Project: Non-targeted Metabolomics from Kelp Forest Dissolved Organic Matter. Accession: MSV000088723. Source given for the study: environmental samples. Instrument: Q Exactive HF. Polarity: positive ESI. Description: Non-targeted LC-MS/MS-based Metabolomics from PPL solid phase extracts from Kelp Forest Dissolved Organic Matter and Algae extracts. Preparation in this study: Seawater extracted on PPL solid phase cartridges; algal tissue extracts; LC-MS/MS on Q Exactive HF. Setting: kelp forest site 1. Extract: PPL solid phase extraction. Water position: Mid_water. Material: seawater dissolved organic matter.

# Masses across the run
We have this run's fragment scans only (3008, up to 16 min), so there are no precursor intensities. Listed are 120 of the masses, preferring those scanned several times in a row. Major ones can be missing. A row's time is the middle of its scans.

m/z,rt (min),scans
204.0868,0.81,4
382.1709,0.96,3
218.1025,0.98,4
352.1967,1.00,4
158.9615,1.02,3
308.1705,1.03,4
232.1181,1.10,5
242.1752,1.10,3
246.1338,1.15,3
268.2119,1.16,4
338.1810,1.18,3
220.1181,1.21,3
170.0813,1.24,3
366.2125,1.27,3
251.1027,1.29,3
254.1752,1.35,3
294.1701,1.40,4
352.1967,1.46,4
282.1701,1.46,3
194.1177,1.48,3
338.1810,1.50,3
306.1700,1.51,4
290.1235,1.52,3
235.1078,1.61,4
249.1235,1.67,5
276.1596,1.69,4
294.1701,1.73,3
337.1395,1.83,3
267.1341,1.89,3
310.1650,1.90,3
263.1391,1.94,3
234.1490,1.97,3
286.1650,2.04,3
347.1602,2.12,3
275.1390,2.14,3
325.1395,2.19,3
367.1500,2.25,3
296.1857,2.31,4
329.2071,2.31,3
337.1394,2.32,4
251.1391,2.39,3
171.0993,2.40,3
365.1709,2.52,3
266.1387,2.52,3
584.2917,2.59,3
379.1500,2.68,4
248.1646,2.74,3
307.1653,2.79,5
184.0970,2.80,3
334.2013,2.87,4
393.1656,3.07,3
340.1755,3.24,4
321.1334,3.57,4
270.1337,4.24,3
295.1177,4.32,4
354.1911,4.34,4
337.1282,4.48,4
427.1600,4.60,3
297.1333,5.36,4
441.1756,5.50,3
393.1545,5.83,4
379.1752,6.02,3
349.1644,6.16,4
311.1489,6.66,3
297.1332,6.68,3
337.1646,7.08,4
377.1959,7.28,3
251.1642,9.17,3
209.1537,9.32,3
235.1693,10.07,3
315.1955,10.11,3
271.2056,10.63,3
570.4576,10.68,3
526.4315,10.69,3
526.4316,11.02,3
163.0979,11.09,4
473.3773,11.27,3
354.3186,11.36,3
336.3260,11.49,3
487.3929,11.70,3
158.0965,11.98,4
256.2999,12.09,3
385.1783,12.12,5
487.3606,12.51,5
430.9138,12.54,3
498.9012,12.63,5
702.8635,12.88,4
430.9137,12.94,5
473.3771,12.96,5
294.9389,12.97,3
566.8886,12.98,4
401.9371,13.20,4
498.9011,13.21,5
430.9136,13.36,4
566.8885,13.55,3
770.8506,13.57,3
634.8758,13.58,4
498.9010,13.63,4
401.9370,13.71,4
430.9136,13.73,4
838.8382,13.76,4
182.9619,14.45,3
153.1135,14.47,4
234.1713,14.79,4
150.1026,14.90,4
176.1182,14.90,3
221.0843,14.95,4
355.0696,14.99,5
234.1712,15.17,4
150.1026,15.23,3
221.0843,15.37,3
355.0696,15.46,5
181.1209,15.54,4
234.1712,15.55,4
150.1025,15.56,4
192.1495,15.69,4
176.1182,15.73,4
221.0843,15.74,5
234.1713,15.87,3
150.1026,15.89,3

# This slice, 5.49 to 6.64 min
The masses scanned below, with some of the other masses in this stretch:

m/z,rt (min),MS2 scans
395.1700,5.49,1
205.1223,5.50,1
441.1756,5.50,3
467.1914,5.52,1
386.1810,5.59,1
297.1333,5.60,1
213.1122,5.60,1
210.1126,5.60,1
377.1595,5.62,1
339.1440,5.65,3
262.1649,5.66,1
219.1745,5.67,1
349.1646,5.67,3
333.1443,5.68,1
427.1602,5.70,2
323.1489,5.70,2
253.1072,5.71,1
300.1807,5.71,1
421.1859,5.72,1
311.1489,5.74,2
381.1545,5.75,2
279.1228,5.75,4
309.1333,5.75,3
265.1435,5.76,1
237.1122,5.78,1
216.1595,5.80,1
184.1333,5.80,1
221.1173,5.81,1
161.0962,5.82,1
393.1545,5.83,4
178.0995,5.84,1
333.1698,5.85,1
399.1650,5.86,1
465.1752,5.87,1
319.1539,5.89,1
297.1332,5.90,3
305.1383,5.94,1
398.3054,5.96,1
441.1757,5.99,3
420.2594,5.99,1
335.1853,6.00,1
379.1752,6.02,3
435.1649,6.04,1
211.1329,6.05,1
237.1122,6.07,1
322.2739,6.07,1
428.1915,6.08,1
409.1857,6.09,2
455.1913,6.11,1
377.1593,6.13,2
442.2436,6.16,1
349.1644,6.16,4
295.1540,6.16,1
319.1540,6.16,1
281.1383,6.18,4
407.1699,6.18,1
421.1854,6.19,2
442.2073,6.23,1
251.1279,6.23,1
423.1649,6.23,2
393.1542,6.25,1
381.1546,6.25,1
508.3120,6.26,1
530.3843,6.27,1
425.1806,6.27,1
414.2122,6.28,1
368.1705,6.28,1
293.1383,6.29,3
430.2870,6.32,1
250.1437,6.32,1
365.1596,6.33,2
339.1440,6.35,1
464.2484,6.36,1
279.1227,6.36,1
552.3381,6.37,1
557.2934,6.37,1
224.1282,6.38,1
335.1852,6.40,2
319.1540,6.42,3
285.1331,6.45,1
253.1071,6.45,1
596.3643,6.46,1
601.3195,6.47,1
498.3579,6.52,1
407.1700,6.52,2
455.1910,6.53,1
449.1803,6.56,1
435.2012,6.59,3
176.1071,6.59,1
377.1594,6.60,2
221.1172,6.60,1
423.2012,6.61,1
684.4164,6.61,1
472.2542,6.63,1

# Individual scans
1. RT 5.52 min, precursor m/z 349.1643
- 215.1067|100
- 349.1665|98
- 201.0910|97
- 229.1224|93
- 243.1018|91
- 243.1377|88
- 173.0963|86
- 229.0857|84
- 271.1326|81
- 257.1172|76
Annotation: Likely formula C19H24O6 ([M+H]+, ion C19H25O6+).

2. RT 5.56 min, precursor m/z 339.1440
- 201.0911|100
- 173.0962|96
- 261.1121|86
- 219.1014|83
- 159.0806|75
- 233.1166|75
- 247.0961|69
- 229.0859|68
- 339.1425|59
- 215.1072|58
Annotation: Likely formula C17H22O7 ([M+H]+, ion C17H23O7+).

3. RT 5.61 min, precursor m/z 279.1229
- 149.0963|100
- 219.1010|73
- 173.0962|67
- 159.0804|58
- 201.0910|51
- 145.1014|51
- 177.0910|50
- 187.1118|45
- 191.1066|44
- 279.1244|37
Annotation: The ion is C15H19O5+.

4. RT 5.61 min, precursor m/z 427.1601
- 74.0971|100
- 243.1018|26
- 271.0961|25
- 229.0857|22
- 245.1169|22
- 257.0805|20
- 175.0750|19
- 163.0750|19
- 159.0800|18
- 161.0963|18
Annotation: Best ion formula, uncertain: C20H27O10+. A better scan would help confirm this.

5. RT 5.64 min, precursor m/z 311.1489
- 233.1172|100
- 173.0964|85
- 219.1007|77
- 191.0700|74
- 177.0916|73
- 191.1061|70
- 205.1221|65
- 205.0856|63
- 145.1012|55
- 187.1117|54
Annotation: Likely formula C16H22O6 ([M+H]+, ion C16H23O6+).

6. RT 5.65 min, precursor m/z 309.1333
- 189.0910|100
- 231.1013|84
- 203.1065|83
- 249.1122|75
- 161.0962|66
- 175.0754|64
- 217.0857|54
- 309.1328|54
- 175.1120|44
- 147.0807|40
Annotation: Likely formula C16H20O6 ([M+H]+, ion C16H21O6+).

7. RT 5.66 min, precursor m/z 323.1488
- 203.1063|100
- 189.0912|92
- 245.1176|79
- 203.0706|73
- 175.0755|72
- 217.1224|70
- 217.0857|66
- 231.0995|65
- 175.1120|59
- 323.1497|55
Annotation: Likely formula C17H22O6 ([M+H]+, ion C17H23O6+).

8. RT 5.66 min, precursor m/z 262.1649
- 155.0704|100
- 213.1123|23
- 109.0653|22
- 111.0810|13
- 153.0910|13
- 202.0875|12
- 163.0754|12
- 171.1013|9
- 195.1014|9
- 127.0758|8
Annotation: Likely formula C12H20O5 ([M+NH4]+, ion C12H24NO5+). Much of the strong signal is not assigned to this ion.

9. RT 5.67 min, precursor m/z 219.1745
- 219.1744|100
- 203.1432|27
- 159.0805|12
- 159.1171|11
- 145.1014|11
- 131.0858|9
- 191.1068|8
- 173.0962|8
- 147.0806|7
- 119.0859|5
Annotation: The ion is C15H23O+.

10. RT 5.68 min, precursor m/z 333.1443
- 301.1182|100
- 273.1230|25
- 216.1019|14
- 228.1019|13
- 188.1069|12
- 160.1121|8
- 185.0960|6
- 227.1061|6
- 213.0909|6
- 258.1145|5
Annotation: Losses from the precursor: CH4O to 301.1182, C2H4O2 to 273.1230. Likely formula C17H20N2O5 ([M+H]+, ion C17H21N2O5+).

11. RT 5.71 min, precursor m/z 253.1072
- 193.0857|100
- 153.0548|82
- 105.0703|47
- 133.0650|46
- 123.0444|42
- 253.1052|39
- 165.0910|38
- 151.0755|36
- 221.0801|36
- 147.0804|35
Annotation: The ion is C13H17O5+.

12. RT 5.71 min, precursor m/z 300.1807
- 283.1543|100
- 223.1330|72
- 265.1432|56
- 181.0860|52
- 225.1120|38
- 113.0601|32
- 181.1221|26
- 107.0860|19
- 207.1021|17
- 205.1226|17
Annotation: The ion is C15H26NO5+.

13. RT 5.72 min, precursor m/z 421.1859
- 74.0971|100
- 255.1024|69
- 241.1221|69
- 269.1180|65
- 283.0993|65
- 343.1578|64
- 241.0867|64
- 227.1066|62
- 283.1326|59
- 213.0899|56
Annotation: Losses from the precursor: C6H12O6 to 241.1221. Best ion formula, uncertain: C22H29O8+.

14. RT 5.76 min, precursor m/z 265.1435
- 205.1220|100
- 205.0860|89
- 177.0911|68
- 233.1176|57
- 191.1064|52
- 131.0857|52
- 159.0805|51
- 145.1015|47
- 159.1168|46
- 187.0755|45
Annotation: The ion is C15H21O4+.

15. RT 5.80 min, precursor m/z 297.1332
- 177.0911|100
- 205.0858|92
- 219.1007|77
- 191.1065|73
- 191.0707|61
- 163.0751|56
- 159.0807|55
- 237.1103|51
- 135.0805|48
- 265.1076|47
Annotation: Likely formula C15H20O6 ([M+H]+, ion C15H21O6+).

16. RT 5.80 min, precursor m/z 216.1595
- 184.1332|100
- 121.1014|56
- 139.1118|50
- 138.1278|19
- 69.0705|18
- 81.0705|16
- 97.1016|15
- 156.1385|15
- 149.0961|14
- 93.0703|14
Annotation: Likely formula C11H21NO3 ([M+H]+, ion C11H22NO3+). Likely class: Fatty Acyls.

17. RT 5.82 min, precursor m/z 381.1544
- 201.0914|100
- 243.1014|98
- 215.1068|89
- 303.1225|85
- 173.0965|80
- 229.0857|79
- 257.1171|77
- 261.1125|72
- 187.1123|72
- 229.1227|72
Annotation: Losses from the precursor: C6H12O6 to 201.0914. Likely formula C19H24O8 ([M+H]+, ion C19H25O8+).

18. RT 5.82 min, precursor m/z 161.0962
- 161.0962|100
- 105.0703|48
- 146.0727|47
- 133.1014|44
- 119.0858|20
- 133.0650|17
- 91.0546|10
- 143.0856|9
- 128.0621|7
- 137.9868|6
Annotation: The ion is C11H13O+.

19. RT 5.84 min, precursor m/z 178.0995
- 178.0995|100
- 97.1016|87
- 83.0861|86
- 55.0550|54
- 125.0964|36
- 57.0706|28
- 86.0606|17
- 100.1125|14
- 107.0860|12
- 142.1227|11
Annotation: Losses from the precursor: HCl to 142.1227. Likely formula C8H16ClNO ([M+H]+, ion C8H17ClNO+).
Ranked candidates for C8H16ClNO [M+H]+: 8-chlorooctanamide, NC(=O)CCCCCCCCl 34%; 3-chlorooctanamide, CCCCCC(Cl)CC(N)=O 6%; not listed 60%

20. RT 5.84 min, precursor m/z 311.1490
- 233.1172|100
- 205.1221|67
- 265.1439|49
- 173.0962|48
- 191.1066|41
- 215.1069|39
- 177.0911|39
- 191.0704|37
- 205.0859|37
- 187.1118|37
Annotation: Likely formula C16H22O6 ([M+H]+, ion C16H23O6+).

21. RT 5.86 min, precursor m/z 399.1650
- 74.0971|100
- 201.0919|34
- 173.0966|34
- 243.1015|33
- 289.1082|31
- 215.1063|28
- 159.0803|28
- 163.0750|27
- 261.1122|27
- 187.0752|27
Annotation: Likely formula C19H26O9 ([M+H]+, ion C19H27O9+).

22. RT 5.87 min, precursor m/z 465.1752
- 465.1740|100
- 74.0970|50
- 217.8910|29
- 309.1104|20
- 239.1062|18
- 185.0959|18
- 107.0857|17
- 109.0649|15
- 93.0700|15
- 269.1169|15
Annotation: Small ions: 109.0649 C7H9O+, 107.0857 C8H11+, 93.0700 C7H9+, 74.0970 C4H12N+. Formula: undetermined. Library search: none.

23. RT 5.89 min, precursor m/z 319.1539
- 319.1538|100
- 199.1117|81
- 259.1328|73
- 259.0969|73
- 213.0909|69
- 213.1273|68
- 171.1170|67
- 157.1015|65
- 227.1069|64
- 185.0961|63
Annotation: The ion is C18H23O5+.

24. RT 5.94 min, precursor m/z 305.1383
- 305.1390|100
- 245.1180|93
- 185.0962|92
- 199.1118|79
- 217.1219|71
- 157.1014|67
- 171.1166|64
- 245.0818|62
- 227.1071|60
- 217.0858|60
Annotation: The ion is C17H21O5+.

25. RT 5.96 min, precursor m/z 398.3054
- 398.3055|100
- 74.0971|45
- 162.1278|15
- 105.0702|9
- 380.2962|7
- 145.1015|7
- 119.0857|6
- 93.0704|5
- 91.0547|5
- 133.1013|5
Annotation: The ion is C26H40NO2+.

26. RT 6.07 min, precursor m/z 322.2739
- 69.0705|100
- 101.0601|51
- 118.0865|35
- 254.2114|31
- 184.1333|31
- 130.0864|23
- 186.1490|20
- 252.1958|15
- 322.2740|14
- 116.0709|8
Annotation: Losses from the precursor: C5H8 to 254.2114. Likely formula C20H35NO2 ([M+H]+, ion C20H36NO2+).

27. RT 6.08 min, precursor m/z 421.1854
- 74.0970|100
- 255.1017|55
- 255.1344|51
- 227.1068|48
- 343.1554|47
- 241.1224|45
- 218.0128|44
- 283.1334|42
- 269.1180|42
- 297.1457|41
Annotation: Losses from the precursor: C6H12O6 to 241.1224. Likely formula C22H28O8 ([M+H]+, ion C22H29O8+). A better scan would help confirm this.

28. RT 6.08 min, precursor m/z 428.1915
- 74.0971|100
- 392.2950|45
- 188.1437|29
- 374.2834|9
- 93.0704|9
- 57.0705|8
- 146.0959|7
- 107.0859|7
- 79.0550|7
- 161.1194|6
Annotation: Small ions: 107.0859 C8H11+, 93.0704 C7H9+. Formula: undetermined. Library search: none.

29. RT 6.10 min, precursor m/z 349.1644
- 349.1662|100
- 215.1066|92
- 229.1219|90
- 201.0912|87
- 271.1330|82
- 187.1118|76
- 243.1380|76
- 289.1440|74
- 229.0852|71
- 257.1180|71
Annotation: Losses from the precursor: C2H4O2 to 289.1440, C6H10O5 to 187.1118. Likely formula C19H24O6 ([M+H]+, ion C19H25O6+).

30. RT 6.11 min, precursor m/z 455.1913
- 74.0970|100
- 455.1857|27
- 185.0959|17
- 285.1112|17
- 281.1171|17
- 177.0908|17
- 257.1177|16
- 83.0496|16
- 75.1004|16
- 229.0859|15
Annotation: Small ions: 83.0496 C5H7O+, 74.0970 C4H12N+. Formula: undetermined. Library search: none.

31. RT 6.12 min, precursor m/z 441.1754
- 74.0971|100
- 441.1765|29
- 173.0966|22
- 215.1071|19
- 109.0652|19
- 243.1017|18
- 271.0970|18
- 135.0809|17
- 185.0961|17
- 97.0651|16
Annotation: Likely formula C21H28O10 ([M+H]+, ion C21H29O10+).

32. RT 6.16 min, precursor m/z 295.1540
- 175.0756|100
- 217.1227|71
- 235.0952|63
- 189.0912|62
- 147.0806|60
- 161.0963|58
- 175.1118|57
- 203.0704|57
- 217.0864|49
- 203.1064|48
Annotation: Likely formula C16H22O5 ([M+H]+, ion C16H23O5+).

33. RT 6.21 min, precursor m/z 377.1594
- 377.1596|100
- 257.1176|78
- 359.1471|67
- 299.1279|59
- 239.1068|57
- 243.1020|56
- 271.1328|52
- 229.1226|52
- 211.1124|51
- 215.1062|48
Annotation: Losses from the precursor: C6H10O5 to 215.1062. Likely formula C20H24O7 ([M+H]+, ion C20H25O7+).
Ranked candidates for C20H24O7 [M+H]+: COC(=O)C(C)C1OC(=O)C=C2C1CC1OC(=O)C3(C)C4OC4CC2(C)C13 7%; CC1C(=O)OC2CC34C5CC(C(C)(C)C)C36CC(=O)OC6OC4(C(=O)O5)C21 7%; not listed 86%

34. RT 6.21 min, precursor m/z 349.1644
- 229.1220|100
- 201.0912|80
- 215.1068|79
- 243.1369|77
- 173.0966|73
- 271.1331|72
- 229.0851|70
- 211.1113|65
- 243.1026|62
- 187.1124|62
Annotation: Losses from the precursor: C6H10O5 to 187.1124. Likely formula C19H24O6 ([M+H]+, ion C19H25O6+).

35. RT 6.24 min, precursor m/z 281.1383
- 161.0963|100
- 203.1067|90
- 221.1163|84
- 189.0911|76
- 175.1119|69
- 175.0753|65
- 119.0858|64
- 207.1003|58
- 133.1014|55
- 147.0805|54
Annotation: Losses from the precursor: C2H4O2 to 221.1163, C6H10O5 to 119.0858. Likely formula C15H20O5 ([M+H]+, ion C15H21O5+).

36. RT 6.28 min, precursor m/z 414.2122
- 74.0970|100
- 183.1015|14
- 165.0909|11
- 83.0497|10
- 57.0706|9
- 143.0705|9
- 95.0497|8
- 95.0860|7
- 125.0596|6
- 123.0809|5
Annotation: Best ion formula, uncertain: C20H32NO8+.

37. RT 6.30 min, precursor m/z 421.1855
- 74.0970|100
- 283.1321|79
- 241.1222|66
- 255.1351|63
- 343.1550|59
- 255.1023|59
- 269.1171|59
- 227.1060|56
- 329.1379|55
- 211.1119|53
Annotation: Losses from the precursor: C6H12O6 to 241.1222. Likely formula C22H28O8 ([M+H]+, ion C22H29O8+).

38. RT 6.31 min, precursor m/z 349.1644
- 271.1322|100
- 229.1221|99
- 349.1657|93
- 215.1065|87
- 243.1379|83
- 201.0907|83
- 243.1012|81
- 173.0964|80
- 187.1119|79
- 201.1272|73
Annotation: Losses from the precursor: C6H10O5 to 187.1119. Likely formula C19H24O6 ([M+H]+, ion C19H25O6+).

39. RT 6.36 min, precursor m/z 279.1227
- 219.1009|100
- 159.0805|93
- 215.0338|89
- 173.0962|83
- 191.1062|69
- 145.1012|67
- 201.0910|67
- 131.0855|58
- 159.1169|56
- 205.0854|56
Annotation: Losses from the precursor: C2H4O2 to 219.1009. The ion is C15H19O5+.

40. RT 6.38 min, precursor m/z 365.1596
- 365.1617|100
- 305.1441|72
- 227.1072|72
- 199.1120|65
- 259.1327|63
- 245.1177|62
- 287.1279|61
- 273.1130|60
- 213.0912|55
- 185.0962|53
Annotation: Losses from the precursor: C6H12O6 to 185.0962. Likely formula C19H24O7 ([M+H]+, ion C19H25O7+).

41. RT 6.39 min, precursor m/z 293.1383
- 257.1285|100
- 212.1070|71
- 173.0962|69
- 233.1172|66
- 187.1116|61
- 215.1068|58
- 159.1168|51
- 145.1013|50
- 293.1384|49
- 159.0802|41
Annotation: Likely metal adduct ion.

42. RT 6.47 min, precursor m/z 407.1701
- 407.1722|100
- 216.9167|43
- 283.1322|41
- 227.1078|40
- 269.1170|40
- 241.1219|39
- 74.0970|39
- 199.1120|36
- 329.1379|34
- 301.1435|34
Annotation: Losses from the precursor: C6H12O6 to 227.1078. Best ion formula, uncertain: C21H27O8+.
Ranked candidates for C21H26O8 [M+H]+: Ailantinol A, COC(=O)C(C)C1CC(=O)OC2CC3C(C)=CC(=O)C(O)C3(C)C3C(=O)OCC213 20%; not listed 80%

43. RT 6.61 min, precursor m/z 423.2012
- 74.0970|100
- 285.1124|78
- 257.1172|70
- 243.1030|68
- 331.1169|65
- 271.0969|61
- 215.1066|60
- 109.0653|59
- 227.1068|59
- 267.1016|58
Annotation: Best ion formula, uncertain: C22H31O8+.

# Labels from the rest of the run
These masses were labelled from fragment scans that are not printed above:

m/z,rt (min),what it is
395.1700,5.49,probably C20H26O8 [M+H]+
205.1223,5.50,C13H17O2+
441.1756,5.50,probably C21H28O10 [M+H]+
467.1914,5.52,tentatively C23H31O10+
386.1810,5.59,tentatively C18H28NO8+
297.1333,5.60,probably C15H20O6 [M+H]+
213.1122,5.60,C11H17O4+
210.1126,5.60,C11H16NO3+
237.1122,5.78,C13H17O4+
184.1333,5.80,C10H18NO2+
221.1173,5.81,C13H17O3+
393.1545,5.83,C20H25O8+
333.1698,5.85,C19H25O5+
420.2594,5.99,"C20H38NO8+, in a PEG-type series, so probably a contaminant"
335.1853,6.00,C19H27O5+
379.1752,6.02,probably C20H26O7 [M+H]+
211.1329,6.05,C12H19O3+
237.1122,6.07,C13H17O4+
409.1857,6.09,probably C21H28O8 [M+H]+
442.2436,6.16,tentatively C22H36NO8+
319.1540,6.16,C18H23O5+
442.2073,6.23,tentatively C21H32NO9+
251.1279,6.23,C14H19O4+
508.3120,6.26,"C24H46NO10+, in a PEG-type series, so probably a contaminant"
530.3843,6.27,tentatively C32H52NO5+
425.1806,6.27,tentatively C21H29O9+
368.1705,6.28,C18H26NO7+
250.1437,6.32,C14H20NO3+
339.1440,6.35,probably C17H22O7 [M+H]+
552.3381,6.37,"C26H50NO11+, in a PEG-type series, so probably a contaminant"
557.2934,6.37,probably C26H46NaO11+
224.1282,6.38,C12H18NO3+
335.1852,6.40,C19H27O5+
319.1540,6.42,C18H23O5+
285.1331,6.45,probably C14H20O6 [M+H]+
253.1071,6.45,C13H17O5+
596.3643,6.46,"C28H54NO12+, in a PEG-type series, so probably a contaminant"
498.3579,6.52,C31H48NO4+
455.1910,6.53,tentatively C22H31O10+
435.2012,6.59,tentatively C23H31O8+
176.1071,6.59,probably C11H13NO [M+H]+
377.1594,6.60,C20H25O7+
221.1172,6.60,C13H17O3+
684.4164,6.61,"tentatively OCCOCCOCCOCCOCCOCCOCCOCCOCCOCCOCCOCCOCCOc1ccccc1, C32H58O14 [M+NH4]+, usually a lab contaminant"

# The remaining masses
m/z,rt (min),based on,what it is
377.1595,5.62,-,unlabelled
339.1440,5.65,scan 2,probably C17H22O7 [M+H]+
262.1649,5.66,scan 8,probably C12H20O5 [M+NH4]+ (the spectrum may be mixed)
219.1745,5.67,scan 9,C15H23O+
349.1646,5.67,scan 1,probably C19H24O6 [M+H]+
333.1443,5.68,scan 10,probably C17H20N2O5 [M+H]+
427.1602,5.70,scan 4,tentatively C20H27O10+
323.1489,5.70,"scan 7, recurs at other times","probably C17H22O6 [M+H]+ (perhaps background, or a peak's tail)"
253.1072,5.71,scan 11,C13H17O5+
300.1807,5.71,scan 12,C15H26NO5+
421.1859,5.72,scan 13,tentatively C22H29O8+
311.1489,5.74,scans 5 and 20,probably C16H22O6 [M+H]+
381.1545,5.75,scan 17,probably C19H24O8 [M+H]+
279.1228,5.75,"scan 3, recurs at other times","C15H19O5+ (perhaps background, or a peak's tail)"
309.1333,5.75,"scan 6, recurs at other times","probably C16H20O6 [M+H]+ (perhaps background, or a peak's tail)"
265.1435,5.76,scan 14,C15H21O4+
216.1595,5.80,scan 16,probably C11H21NO3 [M+H]+
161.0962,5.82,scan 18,C11H13O+
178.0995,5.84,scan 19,probably C8H16ClNO [M+H]+
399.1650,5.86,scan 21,probably C19H26O9 [M+H]+
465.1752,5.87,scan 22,unlabelled
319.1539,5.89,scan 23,C18H23O5+
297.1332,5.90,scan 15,probably C15H20O6 [M+H]+
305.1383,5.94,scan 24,C17H21O5+
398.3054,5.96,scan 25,C26H40NO2+
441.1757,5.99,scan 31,probably C21H28O10 [M+H]+
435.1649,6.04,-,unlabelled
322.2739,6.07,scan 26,probably C20H35NO2 [M+H]+
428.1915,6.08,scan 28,unlabelled
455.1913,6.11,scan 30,unlabelled
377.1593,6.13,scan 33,probably C20H24O7 [M+H]+
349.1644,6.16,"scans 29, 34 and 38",probably C19H24O6 [M+H]+
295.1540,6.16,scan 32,probably C16H22O5 [M+H]+
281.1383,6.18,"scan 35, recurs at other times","probably C15H20O5 [M+H]+ (perhaps background, or a peak's tail)"
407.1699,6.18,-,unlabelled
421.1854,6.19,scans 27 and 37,probably C22H28O8 [M+H]+
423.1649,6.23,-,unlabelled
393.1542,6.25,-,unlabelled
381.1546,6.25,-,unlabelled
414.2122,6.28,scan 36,tentatively C20H32NO8+
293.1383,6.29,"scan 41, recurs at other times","probably a metal adduct ion (perhaps background, or a peak's tail)"
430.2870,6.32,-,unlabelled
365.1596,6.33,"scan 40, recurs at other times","probably C19H24O7 [M+H]+ (perhaps background, or a peak's tail)"
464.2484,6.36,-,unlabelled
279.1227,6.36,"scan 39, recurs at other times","C15H19O5+ (perhaps background, or a peak's tail)"
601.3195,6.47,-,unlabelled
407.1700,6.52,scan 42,tentatively C21H27O8+
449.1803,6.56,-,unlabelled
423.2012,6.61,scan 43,tentatively C22H31O8+
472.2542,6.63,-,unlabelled